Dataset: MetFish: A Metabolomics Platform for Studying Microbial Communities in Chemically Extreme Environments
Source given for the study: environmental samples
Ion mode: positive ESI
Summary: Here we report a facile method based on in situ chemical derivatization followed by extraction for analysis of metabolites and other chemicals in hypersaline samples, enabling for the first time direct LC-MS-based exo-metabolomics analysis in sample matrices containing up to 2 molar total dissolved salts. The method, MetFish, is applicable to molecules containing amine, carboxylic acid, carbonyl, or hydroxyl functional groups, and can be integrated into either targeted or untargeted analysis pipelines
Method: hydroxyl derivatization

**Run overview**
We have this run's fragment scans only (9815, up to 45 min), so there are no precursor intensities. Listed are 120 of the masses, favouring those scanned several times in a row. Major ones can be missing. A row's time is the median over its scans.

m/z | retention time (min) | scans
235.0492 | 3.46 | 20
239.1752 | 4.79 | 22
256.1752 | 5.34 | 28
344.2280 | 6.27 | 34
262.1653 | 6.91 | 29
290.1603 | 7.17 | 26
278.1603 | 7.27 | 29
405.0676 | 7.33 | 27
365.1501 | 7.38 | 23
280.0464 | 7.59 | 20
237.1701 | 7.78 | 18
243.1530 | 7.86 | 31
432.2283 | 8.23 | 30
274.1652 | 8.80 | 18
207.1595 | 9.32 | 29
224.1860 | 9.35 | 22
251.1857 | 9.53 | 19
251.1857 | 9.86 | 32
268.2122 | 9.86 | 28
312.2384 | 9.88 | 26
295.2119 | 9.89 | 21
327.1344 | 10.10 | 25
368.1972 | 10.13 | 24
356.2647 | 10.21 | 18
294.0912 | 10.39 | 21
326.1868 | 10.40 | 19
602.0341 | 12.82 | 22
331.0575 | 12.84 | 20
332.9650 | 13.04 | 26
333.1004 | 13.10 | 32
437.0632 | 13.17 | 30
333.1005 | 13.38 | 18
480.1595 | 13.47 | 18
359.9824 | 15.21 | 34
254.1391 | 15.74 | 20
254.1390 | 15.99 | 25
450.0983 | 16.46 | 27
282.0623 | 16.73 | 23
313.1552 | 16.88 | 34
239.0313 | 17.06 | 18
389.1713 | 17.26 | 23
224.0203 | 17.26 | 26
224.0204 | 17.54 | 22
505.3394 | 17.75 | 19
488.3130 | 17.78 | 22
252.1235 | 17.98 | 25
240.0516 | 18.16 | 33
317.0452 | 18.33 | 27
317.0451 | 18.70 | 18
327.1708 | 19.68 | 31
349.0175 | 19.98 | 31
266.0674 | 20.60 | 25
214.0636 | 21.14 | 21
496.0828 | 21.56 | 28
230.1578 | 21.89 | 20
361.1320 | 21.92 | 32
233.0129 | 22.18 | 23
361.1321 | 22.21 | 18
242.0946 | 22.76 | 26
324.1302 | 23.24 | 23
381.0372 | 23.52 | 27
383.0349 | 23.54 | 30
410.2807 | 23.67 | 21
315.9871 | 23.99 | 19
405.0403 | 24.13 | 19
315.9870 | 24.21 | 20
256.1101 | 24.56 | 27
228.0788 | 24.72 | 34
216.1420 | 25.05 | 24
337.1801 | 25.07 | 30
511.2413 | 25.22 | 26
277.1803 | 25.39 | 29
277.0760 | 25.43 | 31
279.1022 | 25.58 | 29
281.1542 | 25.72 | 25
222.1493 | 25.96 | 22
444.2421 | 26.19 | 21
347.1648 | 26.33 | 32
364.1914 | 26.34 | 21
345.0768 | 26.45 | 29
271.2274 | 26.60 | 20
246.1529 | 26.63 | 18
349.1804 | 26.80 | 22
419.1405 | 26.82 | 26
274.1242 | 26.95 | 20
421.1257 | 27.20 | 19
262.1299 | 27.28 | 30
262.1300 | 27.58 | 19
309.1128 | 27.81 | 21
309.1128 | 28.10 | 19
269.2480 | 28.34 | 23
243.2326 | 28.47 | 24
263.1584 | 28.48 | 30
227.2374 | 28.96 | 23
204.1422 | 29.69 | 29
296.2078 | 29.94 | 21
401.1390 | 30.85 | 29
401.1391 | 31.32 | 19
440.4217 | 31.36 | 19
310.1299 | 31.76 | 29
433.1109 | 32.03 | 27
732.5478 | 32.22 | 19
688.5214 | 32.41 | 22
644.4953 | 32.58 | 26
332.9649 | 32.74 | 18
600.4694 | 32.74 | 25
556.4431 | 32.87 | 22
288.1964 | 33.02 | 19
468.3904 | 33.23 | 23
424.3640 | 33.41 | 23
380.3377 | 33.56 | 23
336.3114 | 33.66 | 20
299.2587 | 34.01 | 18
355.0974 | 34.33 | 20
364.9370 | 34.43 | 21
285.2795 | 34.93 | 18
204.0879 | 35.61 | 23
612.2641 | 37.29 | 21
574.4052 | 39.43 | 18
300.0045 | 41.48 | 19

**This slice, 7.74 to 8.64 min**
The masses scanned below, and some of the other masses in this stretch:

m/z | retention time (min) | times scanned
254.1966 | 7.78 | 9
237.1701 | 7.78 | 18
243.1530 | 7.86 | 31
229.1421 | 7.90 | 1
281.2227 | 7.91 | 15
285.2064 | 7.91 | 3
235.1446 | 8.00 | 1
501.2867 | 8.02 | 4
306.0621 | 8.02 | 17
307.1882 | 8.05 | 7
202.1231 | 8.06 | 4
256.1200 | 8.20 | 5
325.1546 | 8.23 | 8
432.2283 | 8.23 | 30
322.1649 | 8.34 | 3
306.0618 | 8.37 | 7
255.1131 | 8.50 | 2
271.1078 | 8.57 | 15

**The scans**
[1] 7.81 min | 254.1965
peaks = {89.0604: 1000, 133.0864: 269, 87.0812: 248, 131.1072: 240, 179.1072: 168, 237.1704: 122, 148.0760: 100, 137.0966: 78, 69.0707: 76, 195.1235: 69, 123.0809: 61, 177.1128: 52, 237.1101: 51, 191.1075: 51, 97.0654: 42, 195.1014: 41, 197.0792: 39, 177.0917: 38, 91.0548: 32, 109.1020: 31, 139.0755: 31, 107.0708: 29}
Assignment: [M+NH4]+ of C11H24O5; a weak lead is 2-[2-[2-(2-propoxyethoxy)ethoxy]ethoxy]ethanol, CCCOCCOCCOCCOCCO or something close to it. Likely class: Organooxygen compounds.
Fragment ions: 69.0707 C5H9+; 87.0812 C5H11O+; 89.0604 C4H9O2+; 97.0654 C6H9O+; 123.0809 C8H11O+; 131.1072 C7H15O2+; 133.0864 C6H13O3+; 137.0966 C9H13O+; 177.1128 C8H17O4+; 195.1235 C8H19O5+ loss of C3H9N; 237.1704 C11H25O5+ loss of NH3
Chance of each structure for C11H24O5 [M+NH4]+: 0.38 2-[2-[2-(2-propoxyethoxy)ethoxy]ethoxy]ethanol, CCCOCCOCCOCCOCCO; 0.62 not listed

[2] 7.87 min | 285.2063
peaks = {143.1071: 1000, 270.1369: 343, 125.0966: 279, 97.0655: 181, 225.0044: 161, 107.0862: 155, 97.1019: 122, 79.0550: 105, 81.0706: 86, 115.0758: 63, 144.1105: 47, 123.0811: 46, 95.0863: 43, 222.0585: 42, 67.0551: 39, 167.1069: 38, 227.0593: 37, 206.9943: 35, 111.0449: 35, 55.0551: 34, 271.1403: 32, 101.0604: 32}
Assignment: The ion is C16H29O4+.
Fragment ions: 79.0550 C6H7+; 81.0706 C6H9+; 95.0863 C7H11+ loss of C9H18O4; 97.0655 C6H9O+ loss of C10H20O3; 97.1019 C7H13+ loss of C9H16O4; 107.0862 C8H11+ loss of C8H18O4; 115.0758 C6H11O2+ loss of C10H18O2; 123.0811 C8H11O+ loss of C8H18O3; 125.0966 C8H13O+ loss of C8H16O3; 143.1071 C8H15O2+ loss of C8H14O2

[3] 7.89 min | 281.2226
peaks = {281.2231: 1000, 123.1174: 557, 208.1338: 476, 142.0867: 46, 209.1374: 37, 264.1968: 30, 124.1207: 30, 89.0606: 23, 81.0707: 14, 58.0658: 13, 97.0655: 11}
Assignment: The ion is C16H29N2O2+.
Fragment ions: 123.1174 C9H15+ loss of C7H14N2O2; 142.0867 C7H12NO2+ loss of C9H17N; 208.1338 C12H18NO2+ loss of C4H11N; 264.1968 C16H26NO2+ loss of NH3; 281.2231 C16H29N2O2+ precursor
Chance of each structure for C16H28N2O2 [M+H]+: 0.14 CC(C)C1CC(=O)N(C2CC(C)(C)NC(C)(C)C2)C1=O; 0.08 CCCC1CC(=O)N(C2CC(C)(C)NC(C)(C)C2)C1=O; 0.78 not listed

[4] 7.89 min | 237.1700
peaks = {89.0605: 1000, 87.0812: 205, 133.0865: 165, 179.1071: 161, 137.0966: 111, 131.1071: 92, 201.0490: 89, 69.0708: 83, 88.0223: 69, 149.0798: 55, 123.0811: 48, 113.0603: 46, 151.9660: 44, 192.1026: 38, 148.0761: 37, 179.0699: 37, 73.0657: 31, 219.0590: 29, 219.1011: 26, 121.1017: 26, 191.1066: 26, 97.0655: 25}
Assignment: Elutes with scan 1, and together they fit one molecule, C11H24O5, as [M+NH4]+ there and [M+H]+ here. Tentatively 2-[2-[2-(2-propoxyethoxy)ethoxy]ethoxy]ethanol, CCCOCCOCCOCCOCCO (C11H24O5, [M+H]+).
Fragment ions: 69.0708 C5H9+; 87.0812 C5H11O+ loss of C6H14O4; 89.0605 C4H9O2+ loss of C7H16O3; 113.0603 C6H9O2+; 123.0811 C8H11O+; 131.1071 C7H15O2+ loss of C4H10O3; 133.0865 C6H13O3+ loss of C5H12O2; 137.0966 C9H13O+
Chance of each structure for C11H24O5 [M+H]+: 0.66 2-[2-[2-(2-propoxyethoxy)ethoxy]ethoxy]ethanol, CCCOCCOCCOCCOCCO; 0.34 not listed

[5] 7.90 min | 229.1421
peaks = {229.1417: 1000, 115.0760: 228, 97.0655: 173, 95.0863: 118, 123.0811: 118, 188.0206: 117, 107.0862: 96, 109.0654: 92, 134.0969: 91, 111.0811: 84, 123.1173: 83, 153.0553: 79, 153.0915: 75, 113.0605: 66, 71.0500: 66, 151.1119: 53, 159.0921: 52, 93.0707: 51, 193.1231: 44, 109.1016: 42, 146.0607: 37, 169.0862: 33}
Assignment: Possibly a dimer of the ion at 115.0760. Fragments with one fitting formula: 134.0969 C9H12N+, 123.1173 C9H15+, 123.0811 C8H11O+, 109.1016 C8H13+, 109.0654 C7H9O+. No confident formula. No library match.

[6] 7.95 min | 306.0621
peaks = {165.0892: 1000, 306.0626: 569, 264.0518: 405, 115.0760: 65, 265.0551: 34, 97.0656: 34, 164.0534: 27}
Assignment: Precursor loses C2H2O to 264.0518. Tentative formulas, best first: C9H17NNaO7S+, score 0.13. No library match.

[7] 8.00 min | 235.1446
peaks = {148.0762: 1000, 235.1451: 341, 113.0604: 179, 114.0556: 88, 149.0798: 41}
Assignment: C13H19N2O2+; most likely C13H18N2O2 as [M+H]+. No structure assigned.
Fragment ions: 113.0604 C6H9O2+ loss of C7H10N2; 114.0556 C5H8NO2+ loss of C8H11N; 148.0762 C9H10NO+ loss of C4H9NO; 235.1451 C13H19N2O2+ precursor
Chance of each structure for C13H18N2O2 [M+H]+: 0.18 [4-(dimethylamino)phenyl]-morpholin-4-ylmethanone, CN(C)c1ccc(C(=O)N2CCOCC2)cc1; 0.05 [3-(dimethylamino)phenyl]-morpholin-4-ylmethanone, CN(C)c1cccc(C(=O)N2CCOCC2)c1; 0.77 not listed

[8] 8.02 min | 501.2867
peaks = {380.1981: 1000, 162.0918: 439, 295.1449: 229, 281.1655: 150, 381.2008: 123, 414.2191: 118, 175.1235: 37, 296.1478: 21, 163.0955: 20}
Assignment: C30H37N4O3+; most likely C30H36N4O3 as [M+H]+. No structure assigned.
Fragment ions: 162.0918 C10H12NO+; 281.1655 C18H21N2O+; 295.1449 C18H19N2O2+; 380.1981 C22H26N3O3+ loss of C8H11N; 414.2191 C26H28N3O2+ loss of C4H9NO

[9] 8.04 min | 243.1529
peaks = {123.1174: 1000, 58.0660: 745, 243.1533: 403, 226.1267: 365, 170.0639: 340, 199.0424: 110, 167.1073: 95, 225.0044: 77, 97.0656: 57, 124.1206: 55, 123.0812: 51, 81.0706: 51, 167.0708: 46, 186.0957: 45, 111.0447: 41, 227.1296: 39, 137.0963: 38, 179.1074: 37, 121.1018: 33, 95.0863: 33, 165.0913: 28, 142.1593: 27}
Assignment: C12H23N2OS+; most likely C12H22N2OS as [M+H]+. No structure assigned.
Fragment ions: 58.0660 C3H8N+ loss of C9H15NOS; 81.0706 C6H9+ loss of C6H14N2OS; 97.0656 C6H9O+ loss of C6H14N2S; 123.0812 C8H11O+ loss of C4H12N2S; 123.1174 C9H15+ loss of C3H8N2OS; 170.0639 C8H12NOS+ loss of C4H11N; 186.0957 C9H16NOS+ loss of C3H7N; 226.1267 C12H20NOS+ loss of NH3; 243.1533 C12H23N2OS+ precursor

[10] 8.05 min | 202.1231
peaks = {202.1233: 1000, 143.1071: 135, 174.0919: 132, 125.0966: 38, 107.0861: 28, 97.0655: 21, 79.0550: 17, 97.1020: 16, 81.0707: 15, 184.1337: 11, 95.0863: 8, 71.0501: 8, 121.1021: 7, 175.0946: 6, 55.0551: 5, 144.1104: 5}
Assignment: Tentative composition C13H16NO+.
Fragment ions: 55.0551 C4H7+ loss of C9H9NO; 71.0501 C4H7O+ loss of C9H9N; 79.0550 C6H7+ loss of C7H9NO; 81.0707 C6H9+ loss of C7H7NO; 95.0863 C7H11+ loss of C6H5NO; 97.0655 C6H9O+ loss of C7H7N; 97.1020 C7H13+ loss of C6H3NO; 107.0861 C8H11+ loss of C5H5NO; 121.1021 C9H13+ loss of C4H3NO; 125.0966 C8H13O+ loss of C5H3N; 174.0919 C11H12NO+ loss of C2H4; 202.1233 C13H16NO+ precursor

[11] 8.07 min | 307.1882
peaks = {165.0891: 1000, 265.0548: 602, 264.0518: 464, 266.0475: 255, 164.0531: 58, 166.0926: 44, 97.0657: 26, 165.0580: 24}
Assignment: The ion is C16H28NaO4+.

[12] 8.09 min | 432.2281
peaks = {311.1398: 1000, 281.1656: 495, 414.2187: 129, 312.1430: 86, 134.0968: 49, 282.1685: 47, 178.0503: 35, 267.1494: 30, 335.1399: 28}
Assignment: Tentative composition C26H30N3O3+.
Fragment ions: 134.0968 C9H12N+; 281.1656 C18H21N2O+ loss of C8H9NO2; 311.1398 C18H19N2O3+ loss of C8H11N; 414.2187 C26H28N3O2+ loss of H2O

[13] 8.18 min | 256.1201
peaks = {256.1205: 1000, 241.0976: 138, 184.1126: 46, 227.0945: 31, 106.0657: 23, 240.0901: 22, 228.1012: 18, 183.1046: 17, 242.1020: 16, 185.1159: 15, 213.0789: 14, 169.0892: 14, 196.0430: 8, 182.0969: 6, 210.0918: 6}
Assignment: Reads as calcium adduct ion (CaC9H23NO3Na+).

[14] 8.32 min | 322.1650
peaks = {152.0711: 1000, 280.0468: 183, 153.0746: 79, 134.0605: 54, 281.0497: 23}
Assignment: Tentative formulas, best first: C17H24NO5+, score 0.47. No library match.

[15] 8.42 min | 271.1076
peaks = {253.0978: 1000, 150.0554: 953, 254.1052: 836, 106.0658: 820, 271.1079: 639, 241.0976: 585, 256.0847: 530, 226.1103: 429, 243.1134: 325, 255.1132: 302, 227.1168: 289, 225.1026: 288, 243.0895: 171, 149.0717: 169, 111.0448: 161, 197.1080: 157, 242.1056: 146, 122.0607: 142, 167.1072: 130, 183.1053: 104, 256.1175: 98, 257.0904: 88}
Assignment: Tentative composition C15H15N2O3+.
Fragment ions: 106.0658 C7H8N+ loss of C8H7NO3; 111.0448 C6H7O2+ loss of C9H8N2O; 122.0607 C7H8NO+ loss of C8H7NO2; 149.0717 C8H9N2O+ loss of C7H6O2; 150.0554 C8H8NO2+ loss of C7H7NO; 183.1053 C13H13N+•; 197.1080 C13H13N2+ loss of C2H2O3; 242.1056 C14H14N2O2+•; 243.1134 C14H15N2O2+ loss of CO; 253.0978 C15H13N2O2+ loss of H2O; 271.1079 C15H15N2O3+ precursor

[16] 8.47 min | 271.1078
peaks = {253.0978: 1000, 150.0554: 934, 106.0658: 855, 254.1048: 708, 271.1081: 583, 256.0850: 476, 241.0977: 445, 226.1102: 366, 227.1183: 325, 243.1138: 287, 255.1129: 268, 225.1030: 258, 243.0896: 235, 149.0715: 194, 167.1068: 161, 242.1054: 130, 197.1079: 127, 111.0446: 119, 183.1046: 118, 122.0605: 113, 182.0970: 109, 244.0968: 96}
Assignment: Tentative composition C15H15N2O3+.
Fragment ions: 106.0658 C7H8N+ loss of C8H7NO3; 111.0446 C6H7O2+ loss of C9H8N2O; 122.0605 C7H8NO+ loss of C8H7NO2; 149.0715 C8H9N2O+ loss of C7H6O2; 150.0554 C8H8NO2+ loss of C7H7NO; 182.0970 C13H12N+ loss of C2H3NO3; 183.1046 C13H13N+•; 197.1079 C13H13N2+ loss of C2H2O3; 225.1030 C14H13N2O+ loss of CH2O2; 243.0896 C14H13NO3+•; 243.1138 C14H15N2O2+ loss of CO; 253.0978 C15H13N2O2+ loss of H2O; 256.0850 C14H12N2O3+•; 271.1081 C15H15N2O3+ precursor

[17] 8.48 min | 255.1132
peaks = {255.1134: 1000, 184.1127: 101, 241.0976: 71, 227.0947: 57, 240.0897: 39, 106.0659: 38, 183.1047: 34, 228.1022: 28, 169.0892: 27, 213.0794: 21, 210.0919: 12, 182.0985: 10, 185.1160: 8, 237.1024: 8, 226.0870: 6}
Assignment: C15H15N2O2+; most likely C15H14N2O2 as [M+H]+. No structure assigned.
Fragment ions: 106.0659 C7H8N+ loss of C8H7NO2; 169.0892 C12H11N+•; 182.0985 C13H12N+ loss of C2H3NO2; 183.1047 C13H13N+•; 184.1127 C13H14N+ loss of C2HNO2; 210.0919 C14H12NO+ loss of CH3NO; 213.0794 C13H11NO2+•; 226.0870 C14H12NO2+ loss of CH3N; 227.0947 C14H13NO2+•; 255.1134 C15H15N2O2+ precursor

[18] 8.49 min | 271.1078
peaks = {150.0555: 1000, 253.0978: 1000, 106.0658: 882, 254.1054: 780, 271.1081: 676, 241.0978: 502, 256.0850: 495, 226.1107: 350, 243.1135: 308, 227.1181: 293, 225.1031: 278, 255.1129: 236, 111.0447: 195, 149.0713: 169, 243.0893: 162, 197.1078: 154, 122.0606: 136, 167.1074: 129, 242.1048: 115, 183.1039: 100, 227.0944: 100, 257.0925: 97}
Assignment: Tentative composition C15H15N2O3+.
Fragment ions: 106.0658 C7H8N+ loss of C8H7NO3; 111.0447 C6H7O2+ loss of C9H8N2O; 122.0606 C7H8NO+ loss of C8H7NO2; 149.0713 C8H9N2O+ loss of C7H6O2; 150.0555 C8H8NO2+ loss of C7H7NO; 197.1078 C13H13N2+ loss of C2H2O3; 225.1031 C14H13N2O+ loss of CH2O2; 226.1107 C14H14N2O+•; 241.0978 C14H13N2O2+ loss of CH2O; 243.1135 C14H15N2O2+ loss of CO; 253.0978 C15H13N2O2+ loss of H2O; 256.0850 C14H12N2O3+•; 271.1081 C15H15N2O3+ precursor

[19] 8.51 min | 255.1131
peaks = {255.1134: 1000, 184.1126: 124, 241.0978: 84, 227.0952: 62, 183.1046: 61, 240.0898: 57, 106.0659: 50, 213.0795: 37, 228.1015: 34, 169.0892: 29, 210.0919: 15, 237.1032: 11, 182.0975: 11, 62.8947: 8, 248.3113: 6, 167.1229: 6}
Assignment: The ion is C15H15N2O2+.
Fragment ions: 106.0659 C7H8N+ loss of C8H7NO2; 169.0892 C12H11N+•; 182.0975 C13H12N+ loss of C2H3NO2; 183.1046 C13H13N+•; 184.1126 C13H14N+ loss of C2HNO2; 210.0919 C14H12NO+ loss of CH3NO; 213.0795 C13H11NO2+•; 227.0952 C14H13NO2+•; 237.1032 C15H13N2O+ loss of H2O; 241.0978 C14H13N2O2+ loss of CH2; 255.1134 C15H15N2O2+ precursor

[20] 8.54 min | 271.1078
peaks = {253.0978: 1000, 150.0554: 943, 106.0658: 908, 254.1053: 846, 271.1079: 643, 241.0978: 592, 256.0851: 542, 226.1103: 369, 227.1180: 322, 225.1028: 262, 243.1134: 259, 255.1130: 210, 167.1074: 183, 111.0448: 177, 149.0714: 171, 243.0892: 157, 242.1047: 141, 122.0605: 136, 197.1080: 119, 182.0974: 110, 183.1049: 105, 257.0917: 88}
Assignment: Tentative composition C15H15N2O3+.
Fragment ions: 106.0658 C7H8N+ loss of C8H7NO3; 111.0448 C6H7O2+ loss of C9H8N2O; 122.0605 C7H8NO+ loss of C8H7NO2; 149.0714 C8H9N2O+ loss of C7H6O2; 150.0554 C8H8NO2+ loss of C7H7NO; 182.0974 C13H12N+ loss of C2H3NO3; 183.1049 C13H13N+•; 197.1080 C13H13N2+ loss of C2H2O3; 225.1028 C14H13N2O+ loss of CH2O2; 241.0978 C14H13N2O2+ loss of CH2O; 243.1134 C14H15N2O2+ loss of CO; 253.0978 C15H13N2O2+ loss of H2O; 256.0851 C14H12N2O3+•; 271.1079 C15H15N2O3+ precursor

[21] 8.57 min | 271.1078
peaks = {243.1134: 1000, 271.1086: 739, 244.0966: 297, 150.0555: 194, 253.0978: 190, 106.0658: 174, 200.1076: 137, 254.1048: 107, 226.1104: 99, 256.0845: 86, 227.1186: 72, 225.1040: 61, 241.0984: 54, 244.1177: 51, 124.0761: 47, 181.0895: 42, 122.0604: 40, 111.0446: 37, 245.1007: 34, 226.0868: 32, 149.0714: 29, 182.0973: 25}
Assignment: Tentative composition C15H15N2O3+.
Fragment ions: 106.0658 C7H8N+ loss of C8H7NO3; 124.0761 C7H10NO+ loss of C8H5NO2; 150.0555 C8H8NO2+ loss of C7H7NO; 200.1076 C13H14NO+ loss of C2HNO2; 225.1040 C14H13N2O+ loss of CH2O2; 227.1186 C14H15N2O+ loss of CO2; 241.0984 C14H13N2O2+ loss of CH2O; 243.1134 C14H15N2O2+ loss of CO; 253.0978 C15H13N2O2+ loss of H2O; 271.1086 C15H15N2O3+ precursor

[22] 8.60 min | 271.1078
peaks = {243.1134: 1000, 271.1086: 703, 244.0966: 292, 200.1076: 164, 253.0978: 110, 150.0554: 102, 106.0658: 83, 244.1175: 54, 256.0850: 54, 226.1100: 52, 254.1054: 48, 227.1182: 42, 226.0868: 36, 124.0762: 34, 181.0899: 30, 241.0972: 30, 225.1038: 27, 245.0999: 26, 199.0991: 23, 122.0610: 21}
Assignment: Tentative composition C15H15N2O3+.
Fragment ions: 106.0658 C7H8N+ loss of C8H7NO3; 150.0554 C8H8NO2+ loss of C7H7NO; 200.1076 C13H14NO+ loss of C2HNO2; 243.1134 C14H15N2O2+ loss of CO; 253.0978 C15H13N2O2+ loss of H2O; 271.1086 C15H15N2O3+ precursor

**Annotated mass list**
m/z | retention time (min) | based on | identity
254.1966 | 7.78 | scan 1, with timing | probably [M+NH4]+ of the molecule that gives 237.1701 (C11H24O5), usually a lab contaminant
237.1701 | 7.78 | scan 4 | tentatively 2-[2-[2-(2-propoxyethoxy)ethoxy]ethoxy]ethanol, C11H24O5 [M+H]+, usually a lab contaminant
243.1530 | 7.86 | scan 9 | probably C12H22N2OS [M+H]+
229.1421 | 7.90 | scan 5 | no label
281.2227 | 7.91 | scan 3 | C16H29N2O2+
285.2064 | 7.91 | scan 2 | C16H29O4+
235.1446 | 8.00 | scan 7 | probably C13H18N2O2 [M+H]+
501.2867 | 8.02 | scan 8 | probably C30H36N4O3 [M+H]+
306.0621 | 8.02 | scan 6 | no label
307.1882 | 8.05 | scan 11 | probably C16H28NaO4+
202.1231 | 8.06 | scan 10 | tentatively C13H16NO+
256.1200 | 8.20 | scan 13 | probably a calcium adduct ion
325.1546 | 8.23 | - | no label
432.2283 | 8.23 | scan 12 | tentatively C26H30N3O3+
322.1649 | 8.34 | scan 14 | no label
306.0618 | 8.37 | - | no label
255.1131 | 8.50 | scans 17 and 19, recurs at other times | probably C15H14N2O2 [M+H]+ (perhaps background, or a peak's tail)
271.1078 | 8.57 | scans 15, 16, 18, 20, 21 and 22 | tentatively C15H15N2O3+

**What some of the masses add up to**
- At 7.78 min, 2 masses probably come from one molecule, tentatively 2-[2-[2-(2-propoxyethoxy)ethoxy]ethoxy]ethanol (C11H24O5), usually a lab contaminant: 237.1701 [M+H]+ and 254.1966 [M+NH4]+.